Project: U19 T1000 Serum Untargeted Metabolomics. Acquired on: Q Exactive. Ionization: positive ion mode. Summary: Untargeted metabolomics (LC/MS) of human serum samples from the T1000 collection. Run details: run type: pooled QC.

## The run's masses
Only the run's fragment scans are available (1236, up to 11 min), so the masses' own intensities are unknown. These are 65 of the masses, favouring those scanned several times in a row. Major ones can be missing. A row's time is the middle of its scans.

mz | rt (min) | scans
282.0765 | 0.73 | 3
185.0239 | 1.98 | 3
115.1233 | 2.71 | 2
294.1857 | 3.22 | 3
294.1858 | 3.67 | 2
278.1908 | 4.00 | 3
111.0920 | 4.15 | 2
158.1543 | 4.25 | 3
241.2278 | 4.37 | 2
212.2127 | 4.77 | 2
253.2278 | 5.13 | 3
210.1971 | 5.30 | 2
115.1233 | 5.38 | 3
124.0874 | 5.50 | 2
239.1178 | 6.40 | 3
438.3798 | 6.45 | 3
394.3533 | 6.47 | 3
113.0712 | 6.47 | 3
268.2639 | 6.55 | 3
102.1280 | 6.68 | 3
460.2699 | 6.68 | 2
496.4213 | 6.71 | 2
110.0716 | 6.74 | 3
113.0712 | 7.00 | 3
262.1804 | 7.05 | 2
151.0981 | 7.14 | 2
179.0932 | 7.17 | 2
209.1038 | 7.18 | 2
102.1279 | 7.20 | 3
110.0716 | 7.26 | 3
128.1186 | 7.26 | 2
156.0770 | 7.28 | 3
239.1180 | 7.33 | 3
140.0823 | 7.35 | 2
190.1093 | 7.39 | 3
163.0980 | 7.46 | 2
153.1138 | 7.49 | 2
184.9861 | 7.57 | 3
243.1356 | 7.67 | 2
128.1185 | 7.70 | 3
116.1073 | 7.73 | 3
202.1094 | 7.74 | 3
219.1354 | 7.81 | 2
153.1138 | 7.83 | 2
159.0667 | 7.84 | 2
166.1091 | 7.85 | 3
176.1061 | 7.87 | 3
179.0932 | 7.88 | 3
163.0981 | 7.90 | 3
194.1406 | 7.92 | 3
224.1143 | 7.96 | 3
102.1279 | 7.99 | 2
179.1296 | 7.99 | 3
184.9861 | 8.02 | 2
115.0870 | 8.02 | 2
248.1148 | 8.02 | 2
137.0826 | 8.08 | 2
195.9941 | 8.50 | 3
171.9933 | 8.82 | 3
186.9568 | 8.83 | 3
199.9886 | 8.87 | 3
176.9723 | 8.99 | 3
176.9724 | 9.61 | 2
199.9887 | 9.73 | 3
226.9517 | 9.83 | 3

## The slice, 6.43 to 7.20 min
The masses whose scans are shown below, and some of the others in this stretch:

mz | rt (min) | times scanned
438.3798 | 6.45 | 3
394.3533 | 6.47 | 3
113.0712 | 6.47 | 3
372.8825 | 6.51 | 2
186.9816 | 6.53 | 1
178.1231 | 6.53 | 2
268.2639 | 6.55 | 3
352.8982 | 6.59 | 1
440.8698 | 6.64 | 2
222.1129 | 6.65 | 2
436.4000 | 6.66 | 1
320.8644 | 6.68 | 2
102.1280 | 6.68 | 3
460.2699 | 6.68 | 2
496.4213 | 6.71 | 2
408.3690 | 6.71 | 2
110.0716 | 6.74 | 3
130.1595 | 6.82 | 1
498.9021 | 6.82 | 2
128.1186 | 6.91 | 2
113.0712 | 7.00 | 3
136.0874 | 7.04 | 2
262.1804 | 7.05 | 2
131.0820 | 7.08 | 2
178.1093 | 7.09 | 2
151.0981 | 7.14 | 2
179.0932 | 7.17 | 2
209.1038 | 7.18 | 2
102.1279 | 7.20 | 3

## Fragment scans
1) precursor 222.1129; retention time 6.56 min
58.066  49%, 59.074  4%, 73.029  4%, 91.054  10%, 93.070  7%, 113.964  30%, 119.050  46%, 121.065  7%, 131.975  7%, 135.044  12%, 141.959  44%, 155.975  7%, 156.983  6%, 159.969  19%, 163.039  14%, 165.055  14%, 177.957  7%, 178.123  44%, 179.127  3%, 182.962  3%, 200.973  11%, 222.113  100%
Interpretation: Composition C12H16NO3+; not identified further. Confidence 1.00.
Annotated peaks:
  58.066: C3H8N+ (C9H8O3 lost)
  73.029: C3H5O2+ (C9H11NO lost)
  91.054: C7H7+ (C5H9NO3 lost)
  93.070: C7H9+ (C5H7NO3 lost)
  119.050: C8H7O+ (C4H9NO2 lost)
  121.065: C8H9O+ (C4H7NO2 lost)
  135.044: C8H7O2+ (C4H9NO lost)
  163.039: C9H7O3+ (C3H9N lost)
  165.055: C9H9O3+ (C3H7N lost)
  178.123: C11H16NO+ (CO2 lost)
  222.113: C12H16NO3+ precursor

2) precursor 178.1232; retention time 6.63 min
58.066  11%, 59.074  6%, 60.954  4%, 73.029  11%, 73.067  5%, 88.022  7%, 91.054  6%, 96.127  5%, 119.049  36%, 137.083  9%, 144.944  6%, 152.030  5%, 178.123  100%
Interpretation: Composition C11H16NO+; not identified further. Confidence 1.00.
Ranked candidates for C11H16NO [M]+:
  26% trimethyl(phenacyl)azanium, C[N+](C)(C)CC(=O)c1ccccc1
  20% (2-formylphenyl)methyl-trimethylazanium, C[N+](C)(C)Cc1ccccc1C=O
  13% (3-formylphenyl)methyl-trimethylazanium, C[N+](C)(C)Cc1cccc(C=O)c1
  12% [(E)-2-(4-hydroxyphenyl)ethenyl]-trimethylazanium, C[N+](C)(C)C=Cc1ccc(O)cc1
  5% (4-formylphenyl)methyl-trimethylazanium, C[N+](C)(C)Cc1ccc(C=O)cc1
  24% something else
Annotated peaks:
  58.066: C3H8N+ (C8H8O lost)
  91.054: C7H7+ (C4H9NO lost)
  119.049: C8H7O+ (C3H9N lost)
  178.123: C11H16NO+ precursor

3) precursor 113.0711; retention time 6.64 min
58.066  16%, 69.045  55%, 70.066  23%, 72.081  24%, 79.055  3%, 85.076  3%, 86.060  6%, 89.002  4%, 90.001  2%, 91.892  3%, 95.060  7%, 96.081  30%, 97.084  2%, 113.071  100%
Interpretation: Likely formula C5H8N2O ([M+H]+, ion C5H9N2O+). Confidence 0.97.
Ranked candidates for C5H8N2O [M+H]+:
  46% morpholine-4-carbonitrile, N#CN1CCOCC1
  8% OCCn1ccnc1
  3% 2,3,7,7a-tetrahydroimidazo[5,1-b][1,3]oxazole, C1=NCC2OCCN12
  43% something else
Annotated peaks:
  58.066: C3H8N+ (C2HNO lost)
  69.045: C3H5N2+ (C2H4O lost)
  70.066: C4H8N+ (HNCO lost)
  85.076: C4H9N2+ (CO lost)
  86.060: C4H8NO+ (HCN lost)
  95.060: C5H7N2+ (H2O lost)
  113.071: C5H9N2O+ precursor

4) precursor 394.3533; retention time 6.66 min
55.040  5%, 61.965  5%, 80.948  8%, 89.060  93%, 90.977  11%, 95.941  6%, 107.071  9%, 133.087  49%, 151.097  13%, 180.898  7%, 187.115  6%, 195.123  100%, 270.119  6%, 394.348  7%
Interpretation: Likely formula C21H44O5 ([M+NH4]+, ion C21H48NO5+). Confidence 0.96.
Ranked candidates for C21H44O5 [M+NH4]+:
  13% 2-[2-[2-(2-tridecoxyethoxy)ethoxy]ethoxy]ethanol, CCCCCCCCCCCCCOCCOCCOCCOCCO
  6% 2-[2-[2-(2-tridecan-7-yloxyethoxy)ethoxy]ethoxy]ethanol, CCCCCCC(CCCCCC)OCCOCCOCCOCCO
  4% CCCCCCCCCCCC(C)OCCOCCOCCOCCO (in silico)
  77% something else
Annotated peaks:
  107.071: C4H11O3+
  151.097: C6H15O4+
  195.123: C8H19O5+ (C13H29N lost)

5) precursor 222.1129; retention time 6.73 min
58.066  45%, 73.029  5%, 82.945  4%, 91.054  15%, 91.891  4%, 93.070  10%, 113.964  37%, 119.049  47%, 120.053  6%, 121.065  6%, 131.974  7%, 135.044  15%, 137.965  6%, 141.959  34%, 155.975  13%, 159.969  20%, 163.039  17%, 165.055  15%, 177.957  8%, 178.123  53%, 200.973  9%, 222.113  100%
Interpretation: Composition C12H16NO3+; not identified further. Confidence 1.00.
Annotated peaks:
  58.066: C3H8N+ (C9H8O3 lost)
  73.029: C3H5O2+ (C9H11NO lost)
  91.054: C7H7+ (C5H9NO3 lost)
  93.070: C7H9+ (C5H7NO3 lost)
  119.049: C8H7O+ (C4H9NO2 lost)
  121.065: C8H9O+ (C4H7NO2 lost)
  135.044: C8H7O2+ (C4H9NO lost)
  163.039: C9H7O3+ (C3H9N lost)
  165.055: C9H9O3+ (C3H7N lost)
  178.123: C11H16NO+ (CO2 lost)
  222.113: C12H16NO3+ precursor

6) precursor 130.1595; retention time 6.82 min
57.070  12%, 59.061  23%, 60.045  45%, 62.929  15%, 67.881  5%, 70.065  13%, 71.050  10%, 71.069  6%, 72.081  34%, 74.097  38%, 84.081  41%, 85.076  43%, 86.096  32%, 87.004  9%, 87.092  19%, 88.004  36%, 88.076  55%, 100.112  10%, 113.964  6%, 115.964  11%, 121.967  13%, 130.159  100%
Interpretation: Ion formula probably C8H20N+.

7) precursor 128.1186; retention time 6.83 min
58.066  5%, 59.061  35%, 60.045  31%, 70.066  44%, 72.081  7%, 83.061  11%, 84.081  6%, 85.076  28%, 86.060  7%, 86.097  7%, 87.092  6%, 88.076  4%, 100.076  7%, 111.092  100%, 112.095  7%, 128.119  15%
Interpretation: Composition C6H14N3+; not identified further. Confidence 1.00.
Ranked candidates for C6H13N3 [M+H]+:
  10% 2-(2-methyl-4,5-dihydroimidazol-1-yl)ethanamine, CC1=NCCN1CCN
  90% something else
Annotated peaks:
  58.066: C3H8N+ (C3H6N2 lost)
  59.061: C2H7N2+ (C4H7N lost)
  70.066: C4H8N+ (C2H6N2 lost)
  72.081: C4H10N+ (C2H4N2 lost)
  83.061: C4H7N2+ (C2H7N lost)
  84.081: C5H10N+ (CH4N2 lost)
  85.076: C4H9N2+ (C2H5N lost)
  86.097: C5H12N+ (CH2N2 lost)
  87.092: C4H11N2+ (C2H3N lost)
  111.092: C6H11N2+ (NH3 lost)
  128.119: C6H14N3+ precursor

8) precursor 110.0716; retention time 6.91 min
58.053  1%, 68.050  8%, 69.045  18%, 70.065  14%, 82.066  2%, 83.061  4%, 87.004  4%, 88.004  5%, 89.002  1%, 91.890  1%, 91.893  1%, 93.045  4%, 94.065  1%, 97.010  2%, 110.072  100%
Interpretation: Composition C5H8N3+; not identified further. Confidence 1.00.
Annotated peaks:
  68.050: C4H6N+ (CH2N2 lost)
  69.045: C3H5N2+ (C2H3N lost)
  70.065: C4H8N+ (CN2 lost)
  83.061: C4H7N2+ (HCN lost)
  93.045: C5H5N2+ (NH3 lost)
  110.072: C5H8N3+ precursor

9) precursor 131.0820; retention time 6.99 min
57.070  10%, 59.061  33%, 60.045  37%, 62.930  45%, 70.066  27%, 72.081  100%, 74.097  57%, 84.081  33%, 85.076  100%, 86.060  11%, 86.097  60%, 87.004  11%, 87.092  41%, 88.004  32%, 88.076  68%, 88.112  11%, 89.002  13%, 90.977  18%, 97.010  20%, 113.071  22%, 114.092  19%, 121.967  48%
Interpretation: Likely formula C5H10N2O2 ([M+H]+, ion C5H11N2O2+). Confidence 0.92.
Annotated peaks:
  57.070: C4H9+ (CH2N2O2 lost)
  59.061: C2H7N2+ (C3H4O2 lost)
  60.045: C2H6NO+ (C3H5NO lost)
  70.066: C4H8N+ (CH3NO2 lost)
  72.081: C4H10N+ (CHNO2 lost)
  85.076: C4H9N2+ (CH2O2 lost)
  86.060: C4H8NO+ (CH3NO lost)
  87.092: C4H11N2+ (CO2 lost)
  88.076: C4H10NO+ (HNCO lost)
  113.071: C5H9N2O+ (H2O lost)

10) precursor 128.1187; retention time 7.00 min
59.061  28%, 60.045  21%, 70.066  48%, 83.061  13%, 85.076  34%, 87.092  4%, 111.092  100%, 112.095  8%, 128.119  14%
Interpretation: Composition C6H14N3+; not identified further. Confidence 1.00.
Ranked candidates for C6H13N3 [M+H]+:
  10% 2-(2-methyl-4,5-dihydroimidazol-1-yl)ethanamine, CC1=NCCN1CCN
  90% something else
Annotated peaks:
  59.061: C2H7N2+ (C4H7N lost)
  70.066: C4H8N+ (C2H6N2 lost)
  83.061: C4H7N2+ (C2H7N lost)
  85.076: C4H9N2+ (C2H5N lost)
  87.092: C4H11N2+ (C2H3N lost)
  111.092: C6H11N2+ (NH3 lost)
  128.119: C6H14N3+ precursor

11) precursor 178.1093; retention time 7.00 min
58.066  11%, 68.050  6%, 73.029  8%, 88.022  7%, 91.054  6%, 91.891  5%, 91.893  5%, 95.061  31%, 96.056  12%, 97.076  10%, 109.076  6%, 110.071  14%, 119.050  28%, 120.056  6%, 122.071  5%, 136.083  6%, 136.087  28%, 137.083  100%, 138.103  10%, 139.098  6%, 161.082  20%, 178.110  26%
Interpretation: Composition C8H12N5+; not identified further. Confidence 1.00.
Annotated peaks:
  58.066: C3H8N+ (C5H4N4 lost)
  68.050: C4H6N+ (C4H6N4 lost)
  95.061: C5H7N2+ (C3H5N3 lost)
  96.056: C4H6N3+ (C4H6N2 lost)
  97.076: C5H9N2+ (C3H3N3 lost)
  109.076: C6H9N2+ (C2H3N3 lost)
  110.071: C5H8N3+ (C3H4N2 lost)
  122.071: C6H8N3+ (C2H4N2 lost)
  136.087: C7H10N3+ (CH2N2 lost)
  137.083: C6H9N4+ (C2H3N lost)
  138.103: C7H12N3+ (CN2 lost)
  139.098: C6H11N4+ (C2HN lost)
  161.082: C8H9N4+ (NH3 lost)
  178.110: C8H12N5+ precursor

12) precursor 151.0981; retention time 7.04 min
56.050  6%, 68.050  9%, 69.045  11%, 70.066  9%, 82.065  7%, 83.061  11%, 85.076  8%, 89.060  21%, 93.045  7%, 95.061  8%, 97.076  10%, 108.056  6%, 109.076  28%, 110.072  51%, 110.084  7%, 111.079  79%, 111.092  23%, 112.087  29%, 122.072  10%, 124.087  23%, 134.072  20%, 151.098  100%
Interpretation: Composition C7H11N4+; not identified further. Confidence 0.99.
Annotated peaks:
  56.050: C3H6N+ (C4H5N3 lost)
  68.050: C4H6N+ (C3H5N3 lost)
  69.045: C3H5N2+ (C4H6N2 lost)
  70.066: C4H8N+ (C3H3N3 lost)
  82.065: C5H8N+ (C2H3N3 lost)
  83.061: C4H7N2+ (C3H4N2 lost)
  85.076: C4H9N2+ (C3H2N2 lost)
  93.045: C5H5N2+ (C2H6N2 lost)
  95.061: C5H7N2+ (C2H4N2 lost)
  97.076: C5H9N2+ (C2H2N2 lost)
  108.056: C5H6N3+ (C2H5N lost)
  109.076: C6H9N2+ (CH2N2 lost)
  110.072: C5H8N3+ (C2H3N lost)
  111.092: C6H11N2+ (CN2 lost)
  112.087: C5H10N3+ (C2HN lost)
  122.072: C6H8N3+ (CH3N lost)
  124.087: C6H10N3+ (HCN lost)
  134.072: C7H8N3+ (NH3 lost)
  151.098: C7H11N4+ precursor

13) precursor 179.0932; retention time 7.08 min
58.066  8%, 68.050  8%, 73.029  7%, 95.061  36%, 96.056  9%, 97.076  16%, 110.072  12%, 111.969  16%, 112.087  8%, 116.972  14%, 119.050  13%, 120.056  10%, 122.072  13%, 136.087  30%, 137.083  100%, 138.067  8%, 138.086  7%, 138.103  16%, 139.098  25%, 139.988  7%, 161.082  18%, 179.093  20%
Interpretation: Ion formula probably C8H11N4O+. Confidence 0.84.
Annotated peaks:
  58.066: C3H8N+ (C5H3N3O lost)
  68.050: C4H6N+ (C4H5N3O lost)
  95.061: C5H7N2+ (C3H4N2O lost)
  96.056: C4H6N3+ (C4H5NO lost)
  97.076: C5H9N2+ (C3H2N2O lost)
  110.072: C5H8N3+ (C3H3NO lost)
  112.087: C5H10N3+ (C3HNO lost)
  120.056: C6H6N3+ (C2H5NO lost)
  122.072: C6H8N3+ (C2H3NO lost)
  136.087: C7H10N3+ (HNCO lost)
  137.083: C6H9N4+ (C2H2O lost)
  138.067: C6H8N3O+ (C2H3N lost)
  161.082: C8H9N4+ (H2O lost)
  179.093: C8H11N4O+ precursor

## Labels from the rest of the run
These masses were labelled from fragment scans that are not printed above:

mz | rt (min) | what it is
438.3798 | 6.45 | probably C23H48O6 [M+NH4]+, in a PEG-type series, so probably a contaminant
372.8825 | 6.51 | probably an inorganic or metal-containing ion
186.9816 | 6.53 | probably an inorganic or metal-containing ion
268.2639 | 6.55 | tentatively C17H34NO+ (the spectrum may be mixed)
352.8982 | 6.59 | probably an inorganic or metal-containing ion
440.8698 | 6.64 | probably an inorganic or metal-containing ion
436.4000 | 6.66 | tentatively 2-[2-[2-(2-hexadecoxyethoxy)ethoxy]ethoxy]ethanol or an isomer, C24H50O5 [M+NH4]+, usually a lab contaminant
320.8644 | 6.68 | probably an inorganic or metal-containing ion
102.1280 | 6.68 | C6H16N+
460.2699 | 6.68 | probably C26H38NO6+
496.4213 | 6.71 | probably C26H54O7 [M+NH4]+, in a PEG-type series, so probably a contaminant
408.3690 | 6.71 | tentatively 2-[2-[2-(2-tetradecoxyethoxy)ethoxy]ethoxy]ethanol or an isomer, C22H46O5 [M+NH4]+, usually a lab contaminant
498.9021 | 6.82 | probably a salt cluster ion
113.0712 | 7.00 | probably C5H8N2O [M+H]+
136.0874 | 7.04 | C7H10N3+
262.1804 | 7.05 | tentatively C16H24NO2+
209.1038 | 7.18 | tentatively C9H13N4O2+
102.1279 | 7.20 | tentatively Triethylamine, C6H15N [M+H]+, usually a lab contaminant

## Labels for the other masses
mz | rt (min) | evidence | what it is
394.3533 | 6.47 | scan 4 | probably C21H44O5 [M+NH4]+, in a PEG-type series, so probably a contaminant
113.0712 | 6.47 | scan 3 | probably C5H8N2O [M+H]+
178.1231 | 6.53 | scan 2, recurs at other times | C11H16NO+ (perhaps background, or a peak's tail)
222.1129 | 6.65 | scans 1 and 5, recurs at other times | C12H16NO3+ (perhaps background, or a peak's tail)
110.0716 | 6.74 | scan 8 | C5H8N3+
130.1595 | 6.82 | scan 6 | tentatively C8H20N+
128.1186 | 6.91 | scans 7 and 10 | C6H14N3+
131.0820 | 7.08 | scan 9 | probably C5H10N2O2 [M+H]+
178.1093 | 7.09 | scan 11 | C8H12N5+
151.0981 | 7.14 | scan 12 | C7H11N4+
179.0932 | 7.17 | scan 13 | tentatively C8H11N4O+